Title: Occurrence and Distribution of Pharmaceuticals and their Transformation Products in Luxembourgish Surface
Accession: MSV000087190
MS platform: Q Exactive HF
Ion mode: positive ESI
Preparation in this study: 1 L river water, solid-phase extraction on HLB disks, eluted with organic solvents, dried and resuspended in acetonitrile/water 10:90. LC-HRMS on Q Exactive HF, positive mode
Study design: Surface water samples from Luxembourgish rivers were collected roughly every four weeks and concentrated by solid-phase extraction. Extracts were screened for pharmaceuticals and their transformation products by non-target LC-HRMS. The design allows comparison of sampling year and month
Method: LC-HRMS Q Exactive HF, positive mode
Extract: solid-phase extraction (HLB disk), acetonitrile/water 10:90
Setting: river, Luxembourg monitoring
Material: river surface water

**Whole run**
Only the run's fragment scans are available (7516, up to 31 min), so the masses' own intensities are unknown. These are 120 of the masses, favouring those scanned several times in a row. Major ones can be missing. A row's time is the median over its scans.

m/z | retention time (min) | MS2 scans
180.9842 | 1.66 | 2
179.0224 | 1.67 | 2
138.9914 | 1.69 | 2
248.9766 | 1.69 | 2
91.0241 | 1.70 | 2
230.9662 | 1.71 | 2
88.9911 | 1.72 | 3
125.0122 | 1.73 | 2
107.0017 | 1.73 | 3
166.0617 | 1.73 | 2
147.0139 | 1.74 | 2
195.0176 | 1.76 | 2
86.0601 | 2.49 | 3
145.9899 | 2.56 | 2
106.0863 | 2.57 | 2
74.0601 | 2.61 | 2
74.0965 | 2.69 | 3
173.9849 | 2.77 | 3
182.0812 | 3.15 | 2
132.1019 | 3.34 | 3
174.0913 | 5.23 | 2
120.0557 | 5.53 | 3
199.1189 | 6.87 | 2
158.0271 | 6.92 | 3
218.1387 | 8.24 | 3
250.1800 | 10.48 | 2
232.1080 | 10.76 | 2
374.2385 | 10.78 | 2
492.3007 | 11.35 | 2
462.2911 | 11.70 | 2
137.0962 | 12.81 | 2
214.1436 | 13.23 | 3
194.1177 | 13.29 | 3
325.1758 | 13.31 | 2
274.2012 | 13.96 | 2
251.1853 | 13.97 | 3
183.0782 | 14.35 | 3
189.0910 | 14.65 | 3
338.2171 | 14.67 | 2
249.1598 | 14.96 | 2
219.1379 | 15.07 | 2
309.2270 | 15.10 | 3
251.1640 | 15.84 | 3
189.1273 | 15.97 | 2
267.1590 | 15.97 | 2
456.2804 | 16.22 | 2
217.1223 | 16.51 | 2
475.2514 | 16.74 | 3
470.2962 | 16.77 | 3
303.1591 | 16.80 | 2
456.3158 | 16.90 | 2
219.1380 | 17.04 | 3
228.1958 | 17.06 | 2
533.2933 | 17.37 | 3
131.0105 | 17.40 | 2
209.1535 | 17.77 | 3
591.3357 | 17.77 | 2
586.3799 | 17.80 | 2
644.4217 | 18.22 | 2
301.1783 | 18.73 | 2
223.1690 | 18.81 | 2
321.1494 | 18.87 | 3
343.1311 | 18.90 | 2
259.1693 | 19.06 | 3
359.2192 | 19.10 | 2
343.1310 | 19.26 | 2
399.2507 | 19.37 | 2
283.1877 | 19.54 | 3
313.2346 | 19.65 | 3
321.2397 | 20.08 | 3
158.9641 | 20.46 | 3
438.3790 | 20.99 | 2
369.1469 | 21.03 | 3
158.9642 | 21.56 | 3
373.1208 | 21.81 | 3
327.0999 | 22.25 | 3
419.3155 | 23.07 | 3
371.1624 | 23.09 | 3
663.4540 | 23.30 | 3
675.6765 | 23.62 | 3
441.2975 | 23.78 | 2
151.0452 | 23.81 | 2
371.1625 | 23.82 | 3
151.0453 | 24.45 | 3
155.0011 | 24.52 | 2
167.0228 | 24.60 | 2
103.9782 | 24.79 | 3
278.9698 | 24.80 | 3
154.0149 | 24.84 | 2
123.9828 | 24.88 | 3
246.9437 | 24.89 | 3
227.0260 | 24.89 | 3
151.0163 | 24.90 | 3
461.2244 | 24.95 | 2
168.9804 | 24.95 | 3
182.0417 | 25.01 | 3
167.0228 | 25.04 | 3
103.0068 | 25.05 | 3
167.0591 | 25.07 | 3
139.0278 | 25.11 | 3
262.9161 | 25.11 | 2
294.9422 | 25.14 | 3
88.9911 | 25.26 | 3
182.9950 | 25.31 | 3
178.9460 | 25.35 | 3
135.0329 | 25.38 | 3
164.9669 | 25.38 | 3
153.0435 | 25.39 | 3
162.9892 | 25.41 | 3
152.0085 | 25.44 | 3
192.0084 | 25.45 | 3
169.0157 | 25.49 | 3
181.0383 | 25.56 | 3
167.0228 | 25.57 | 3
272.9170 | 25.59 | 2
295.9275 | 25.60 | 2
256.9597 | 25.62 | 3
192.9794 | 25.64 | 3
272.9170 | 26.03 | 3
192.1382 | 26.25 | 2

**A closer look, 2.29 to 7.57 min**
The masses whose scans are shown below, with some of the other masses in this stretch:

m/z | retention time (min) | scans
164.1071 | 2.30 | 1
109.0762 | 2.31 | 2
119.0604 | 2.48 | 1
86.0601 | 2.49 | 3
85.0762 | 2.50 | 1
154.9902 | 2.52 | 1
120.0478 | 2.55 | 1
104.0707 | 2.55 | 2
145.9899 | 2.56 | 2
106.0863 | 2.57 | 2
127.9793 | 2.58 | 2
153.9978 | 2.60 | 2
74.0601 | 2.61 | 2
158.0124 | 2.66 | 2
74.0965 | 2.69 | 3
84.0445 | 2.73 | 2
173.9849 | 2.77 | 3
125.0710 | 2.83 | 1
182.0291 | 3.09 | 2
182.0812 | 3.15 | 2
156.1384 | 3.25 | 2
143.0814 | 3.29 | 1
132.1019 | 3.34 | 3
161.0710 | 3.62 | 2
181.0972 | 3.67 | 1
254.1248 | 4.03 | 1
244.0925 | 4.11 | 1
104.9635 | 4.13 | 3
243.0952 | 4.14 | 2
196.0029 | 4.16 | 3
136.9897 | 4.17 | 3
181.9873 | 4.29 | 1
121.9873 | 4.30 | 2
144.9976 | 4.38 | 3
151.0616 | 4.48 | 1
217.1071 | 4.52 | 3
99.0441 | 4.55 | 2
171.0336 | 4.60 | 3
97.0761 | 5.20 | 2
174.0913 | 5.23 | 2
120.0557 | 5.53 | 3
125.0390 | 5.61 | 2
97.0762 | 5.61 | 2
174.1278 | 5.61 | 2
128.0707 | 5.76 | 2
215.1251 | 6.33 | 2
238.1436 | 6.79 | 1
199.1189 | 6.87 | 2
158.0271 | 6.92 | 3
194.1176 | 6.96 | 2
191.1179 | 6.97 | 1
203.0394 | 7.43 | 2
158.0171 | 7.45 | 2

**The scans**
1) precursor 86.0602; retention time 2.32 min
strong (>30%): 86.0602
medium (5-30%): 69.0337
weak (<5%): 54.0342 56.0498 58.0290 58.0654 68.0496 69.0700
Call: C4H8NO+; most likely C4H7NO as [M+H]+. No structure assigned. Estimated probability 0.85.
Peak assignments: 86.0602 = C4H8NO+ (precursor); 69.0337 = C4H5O+; 68.0496 = C4H6N+; 58.0654 = C3H8N+; 58.0290 = C2H4NO+; 56.0498 = C3H6N+; 54.0342 = C3H4N+

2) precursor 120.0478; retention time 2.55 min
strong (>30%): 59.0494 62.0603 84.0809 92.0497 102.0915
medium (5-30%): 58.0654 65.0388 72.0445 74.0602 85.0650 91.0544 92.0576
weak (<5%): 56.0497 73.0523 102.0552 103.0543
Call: By mass alone: 74.0602 C3H8NO+, 72.0445 C3H6NO+, 62.0603 C2H8NO+, 59.0494 C3H7O+, 58.0654 C3H8N+. No confident formula. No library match.

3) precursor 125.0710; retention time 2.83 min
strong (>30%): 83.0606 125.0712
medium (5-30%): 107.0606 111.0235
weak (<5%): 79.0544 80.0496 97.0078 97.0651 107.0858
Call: C6H9N2O+; most likely C6H8N2O as [M+H]+. No structure assigned. Estimated probability 0.89.
Peak assignments: 125.0712 = C6H9N2O+ (precursor); 107.0606 = C6H7N2+; 83.0606 = C4H7N2+
Ranked candidates for C6H8N2O [M+H]+: 1-(1-methylimidazol-2-yl)ethanone, CC(=O)c1nccn1C, p=6%; 1-(1,4-dihydropyrazin-2-yl)ethanone, CC(=O)C1=CNC=CN1, p=3%; 1-(4-methyl-4H-pyrazol-3-yl)ethanone, CC(=O)C1=NN=CC1C, p=3%; other, p=88%

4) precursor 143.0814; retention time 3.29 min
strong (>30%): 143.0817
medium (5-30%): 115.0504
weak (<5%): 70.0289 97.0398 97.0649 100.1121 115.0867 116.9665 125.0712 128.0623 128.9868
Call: The ion is C6H11N2O2+. Estimated probability 0.98.
Peak assignments: 143.0817 = C6H11N2O2+ (precursor); 115.0867 = C5H11N2O+; 115.0504 = C4H7N2O2+; 97.0398 = C4H5N2O+; 70.0289 = C3H4NO+
Ranked candidates for C6H10N2O2 [M+H]+: 1-ethylpiperazine-2,3-dione, CCN1CCNC(=O)C1=O, p=22%; other, p=78%

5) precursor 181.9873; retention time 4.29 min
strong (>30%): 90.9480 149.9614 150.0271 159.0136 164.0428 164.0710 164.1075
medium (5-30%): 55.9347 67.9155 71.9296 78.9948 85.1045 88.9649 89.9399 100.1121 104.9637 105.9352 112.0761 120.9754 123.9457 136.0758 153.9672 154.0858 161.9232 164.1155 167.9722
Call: Likely inorganic or metal-containing ion. Estimated probability 0.80.

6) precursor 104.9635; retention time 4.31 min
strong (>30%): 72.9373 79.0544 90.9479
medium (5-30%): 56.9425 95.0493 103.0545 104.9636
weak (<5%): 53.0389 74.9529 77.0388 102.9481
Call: Reads as iron adduct ion (FeCH5O2+). Estimated probability 0.97.

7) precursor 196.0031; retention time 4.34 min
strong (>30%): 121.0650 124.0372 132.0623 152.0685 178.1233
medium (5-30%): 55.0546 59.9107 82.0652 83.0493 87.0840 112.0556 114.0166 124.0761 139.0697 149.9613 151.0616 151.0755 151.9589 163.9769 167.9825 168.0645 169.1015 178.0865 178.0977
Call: Reads as iron adduct ion (FeC4H12O5+). This scan alone may not settle the call. Estimated probability 0.95.

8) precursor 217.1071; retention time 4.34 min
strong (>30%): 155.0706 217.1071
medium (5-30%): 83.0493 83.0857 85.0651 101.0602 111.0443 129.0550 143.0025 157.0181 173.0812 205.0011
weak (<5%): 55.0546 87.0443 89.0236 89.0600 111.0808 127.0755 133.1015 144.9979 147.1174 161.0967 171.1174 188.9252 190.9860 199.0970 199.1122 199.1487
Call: C10H17O5+; most likely C10H16O5 as [M+H]+. No structure assigned. Estimated probability 0.81.
Peak assignments: 217.1071 = C10H17O5+ (precursor); 173.0812 = C8H13O4+; 155.0706 = C8H11O3+; 129.0550 = C6H9O3+; 127.0755 = C7H11O2+; 111.0443 = C6H7O2+; 101.0602 = C5H9O2+; 85.0651 = C5H9O+; 83.0857 = C6H11+; 83.0493 = C5H7O+
Ranked candidates: Lactone G (AA-DEG), O=C1CCCCC(=O)OCCOCCO1 as [M+H]+, p=21%; bis(2-hydroxyethyl) hexanedioate, O=C(CCCCC(=O)OCCO)OCCO as [M+H-H2O]+, p=6%; other, p=73%

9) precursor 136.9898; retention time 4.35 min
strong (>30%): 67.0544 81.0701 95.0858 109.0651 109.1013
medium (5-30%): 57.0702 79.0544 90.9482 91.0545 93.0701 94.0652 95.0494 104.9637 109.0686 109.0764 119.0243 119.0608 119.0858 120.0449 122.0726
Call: Precursor loses CH4O to 104.9637, C2H6O to 90.9482. No confident formula. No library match.

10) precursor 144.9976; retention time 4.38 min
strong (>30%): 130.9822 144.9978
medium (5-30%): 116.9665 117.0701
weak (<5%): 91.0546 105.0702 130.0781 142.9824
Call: Likely inorganic or metal-containing ion. Estimated probability 0.80.

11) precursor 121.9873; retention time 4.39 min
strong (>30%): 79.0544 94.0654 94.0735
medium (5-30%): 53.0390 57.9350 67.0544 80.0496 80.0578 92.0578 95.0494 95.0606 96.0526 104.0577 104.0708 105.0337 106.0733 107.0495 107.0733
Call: No confident formula. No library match.

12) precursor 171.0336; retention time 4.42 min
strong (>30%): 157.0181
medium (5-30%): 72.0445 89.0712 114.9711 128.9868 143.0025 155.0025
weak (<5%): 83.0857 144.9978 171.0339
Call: Reads as calcium adduct ion (CaC7H10NNa+). Estimated probability 0.72.

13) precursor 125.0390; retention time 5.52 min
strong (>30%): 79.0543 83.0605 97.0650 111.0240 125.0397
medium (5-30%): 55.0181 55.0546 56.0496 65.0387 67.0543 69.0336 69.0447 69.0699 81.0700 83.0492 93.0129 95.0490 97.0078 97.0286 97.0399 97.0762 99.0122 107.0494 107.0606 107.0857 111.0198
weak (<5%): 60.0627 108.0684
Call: Precursor loses C2H4 to 97.0078. No confident formula. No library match.

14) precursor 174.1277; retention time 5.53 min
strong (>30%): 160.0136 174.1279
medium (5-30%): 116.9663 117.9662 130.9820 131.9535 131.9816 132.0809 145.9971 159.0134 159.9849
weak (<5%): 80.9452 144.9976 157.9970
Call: Best ion formula, uncertain: C12H16N+. Another ion of the same compound would help confirm this. Much of the strong signal is not assigned to this ion.

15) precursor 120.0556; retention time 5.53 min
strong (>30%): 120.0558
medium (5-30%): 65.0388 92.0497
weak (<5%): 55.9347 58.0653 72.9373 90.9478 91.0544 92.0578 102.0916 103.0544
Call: Tentatively Benzotriazole, c1ccc2n[nH]nc2c1 (C6H5N3, [M+H]+).

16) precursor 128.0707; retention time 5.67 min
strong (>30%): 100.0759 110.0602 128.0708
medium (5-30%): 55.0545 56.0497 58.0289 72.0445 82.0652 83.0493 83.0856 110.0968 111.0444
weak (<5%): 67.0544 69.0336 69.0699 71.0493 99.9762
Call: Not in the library, but it fragments like 4-Hydroxy-2,5-Dimethylfuran-3(2h)-One (CC1=C(O)C(=O)C(C)O1) offset by -0.9840 = +HN -O. Likely C6H9NO2, observed as [M+H]+. The link is tentative.
Peak assignments: 128.0708 = C6H10NO2+ (precursor); 111.0444 = C6H7O2+; 110.0602 = C6H8NO+; 100.0759 = C5H10NO+; 83.0493 = C5H7O+; 82.0652 = C5H8N+; 71.0493 = C4H7O+; 69.0699 = C5H9+; 56.0497 = C3H6N+; 55.0545 = C4H7+

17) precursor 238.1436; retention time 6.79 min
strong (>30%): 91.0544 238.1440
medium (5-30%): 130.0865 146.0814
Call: The ion is C13H20NO3+. Estimated probability 0.99.
Peak assignments: 238.1440 = C13H20NO3+ (precursor); 146.0814 = C6H12NO3+; 130.0865 = C6H12NO2+; 91.0544 = C7H7+

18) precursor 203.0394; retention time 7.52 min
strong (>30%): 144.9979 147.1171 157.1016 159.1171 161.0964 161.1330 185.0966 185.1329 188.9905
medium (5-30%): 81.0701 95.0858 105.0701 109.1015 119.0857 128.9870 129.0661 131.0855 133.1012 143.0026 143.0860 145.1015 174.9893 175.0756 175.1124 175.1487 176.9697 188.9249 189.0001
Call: By mass alone: 105.0701 C8H9+, 95.0858 C7H11+, 81.0701 C6H9+. No confident formula. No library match.

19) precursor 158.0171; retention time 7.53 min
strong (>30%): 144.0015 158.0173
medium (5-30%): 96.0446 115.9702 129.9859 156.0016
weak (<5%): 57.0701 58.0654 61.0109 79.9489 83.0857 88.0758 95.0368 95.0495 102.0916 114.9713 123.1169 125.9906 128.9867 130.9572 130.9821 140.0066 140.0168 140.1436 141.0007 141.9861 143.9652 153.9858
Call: Precursor loses C2H4 to 129.9859, C3H6 to 115.9702. No confident formula. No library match.

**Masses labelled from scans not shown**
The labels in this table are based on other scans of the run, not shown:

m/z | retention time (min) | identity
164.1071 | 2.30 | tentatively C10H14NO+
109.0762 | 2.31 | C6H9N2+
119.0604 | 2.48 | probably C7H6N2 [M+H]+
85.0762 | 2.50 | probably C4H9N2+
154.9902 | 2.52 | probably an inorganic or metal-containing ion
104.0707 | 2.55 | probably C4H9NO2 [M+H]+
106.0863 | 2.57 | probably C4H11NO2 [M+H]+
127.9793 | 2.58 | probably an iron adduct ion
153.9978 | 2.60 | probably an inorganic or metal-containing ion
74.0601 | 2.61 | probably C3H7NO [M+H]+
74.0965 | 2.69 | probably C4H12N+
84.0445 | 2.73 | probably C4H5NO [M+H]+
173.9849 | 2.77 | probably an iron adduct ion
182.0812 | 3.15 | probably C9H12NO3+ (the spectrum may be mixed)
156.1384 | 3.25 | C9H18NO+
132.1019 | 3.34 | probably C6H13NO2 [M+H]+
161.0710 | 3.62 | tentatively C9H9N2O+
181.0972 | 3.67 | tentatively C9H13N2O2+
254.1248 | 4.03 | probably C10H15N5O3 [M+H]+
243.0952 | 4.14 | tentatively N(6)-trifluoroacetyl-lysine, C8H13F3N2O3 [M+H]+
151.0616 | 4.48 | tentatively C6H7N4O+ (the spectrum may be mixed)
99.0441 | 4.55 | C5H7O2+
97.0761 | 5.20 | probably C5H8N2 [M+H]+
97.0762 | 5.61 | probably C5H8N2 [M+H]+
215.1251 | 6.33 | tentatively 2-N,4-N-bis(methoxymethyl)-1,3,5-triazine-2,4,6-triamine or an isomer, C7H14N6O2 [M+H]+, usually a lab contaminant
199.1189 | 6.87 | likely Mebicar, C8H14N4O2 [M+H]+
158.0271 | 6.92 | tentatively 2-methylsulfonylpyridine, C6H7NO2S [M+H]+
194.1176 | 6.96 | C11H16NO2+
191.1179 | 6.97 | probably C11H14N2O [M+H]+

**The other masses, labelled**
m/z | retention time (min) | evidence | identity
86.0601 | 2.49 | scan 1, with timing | probably [M+H-H2O]+ of the molecule that gives 104.0707 (C4H9NO2)
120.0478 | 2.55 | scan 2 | unknown
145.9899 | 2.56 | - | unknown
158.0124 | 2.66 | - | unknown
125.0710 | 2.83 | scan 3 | probably C6H8N2O [M+H]+
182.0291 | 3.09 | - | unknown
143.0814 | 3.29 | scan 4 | C6H11N2O2+
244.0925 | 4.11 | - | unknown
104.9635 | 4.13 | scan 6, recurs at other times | probably an iron adduct ion (perhaps background, or a peak's tail)
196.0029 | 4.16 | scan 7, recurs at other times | probably an iron adduct ion (perhaps background, or a peak's tail)
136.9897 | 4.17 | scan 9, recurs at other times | unknown (perhaps background, or a peak's tail)
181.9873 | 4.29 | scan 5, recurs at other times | probably an inorganic or metal-containing ion (perhaps background, or a peak's tail)
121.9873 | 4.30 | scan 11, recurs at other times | unknown (perhaps background, or a peak's tail)
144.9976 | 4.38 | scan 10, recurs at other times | probably an inorganic or metal-containing ion (perhaps background, or a peak's tail)
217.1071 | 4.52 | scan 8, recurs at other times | probably C10H16O5 [M+H]+ (perhaps background, or a peak's tail)
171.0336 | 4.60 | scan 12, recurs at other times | probably a calcium adduct ion (perhaps background, or a peak's tail)
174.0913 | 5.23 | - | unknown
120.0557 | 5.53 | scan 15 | tentatively Benzotriazole, C6H5N3 [M+H]+, usually a lab contaminant
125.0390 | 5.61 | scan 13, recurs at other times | unknown (perhaps background, or a peak's tail)
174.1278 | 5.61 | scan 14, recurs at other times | tentatively C12H16N+ (the spectrum may be mixed) (perhaps background, or a peak's tail)
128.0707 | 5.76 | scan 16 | probably C6H9NO2 [M+H]+
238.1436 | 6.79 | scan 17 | C13H20NO3+
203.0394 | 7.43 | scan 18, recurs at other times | unknown (perhaps background, or a peak's tail)
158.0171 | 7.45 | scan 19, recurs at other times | unknown (perhaps background, or a peak's tail)

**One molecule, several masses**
- At 2.55 min, 2 masses probably come from one molecule, C4H9NO2: 104.0707 [M+H]+ and 86.0601 [M+H-H2O]+.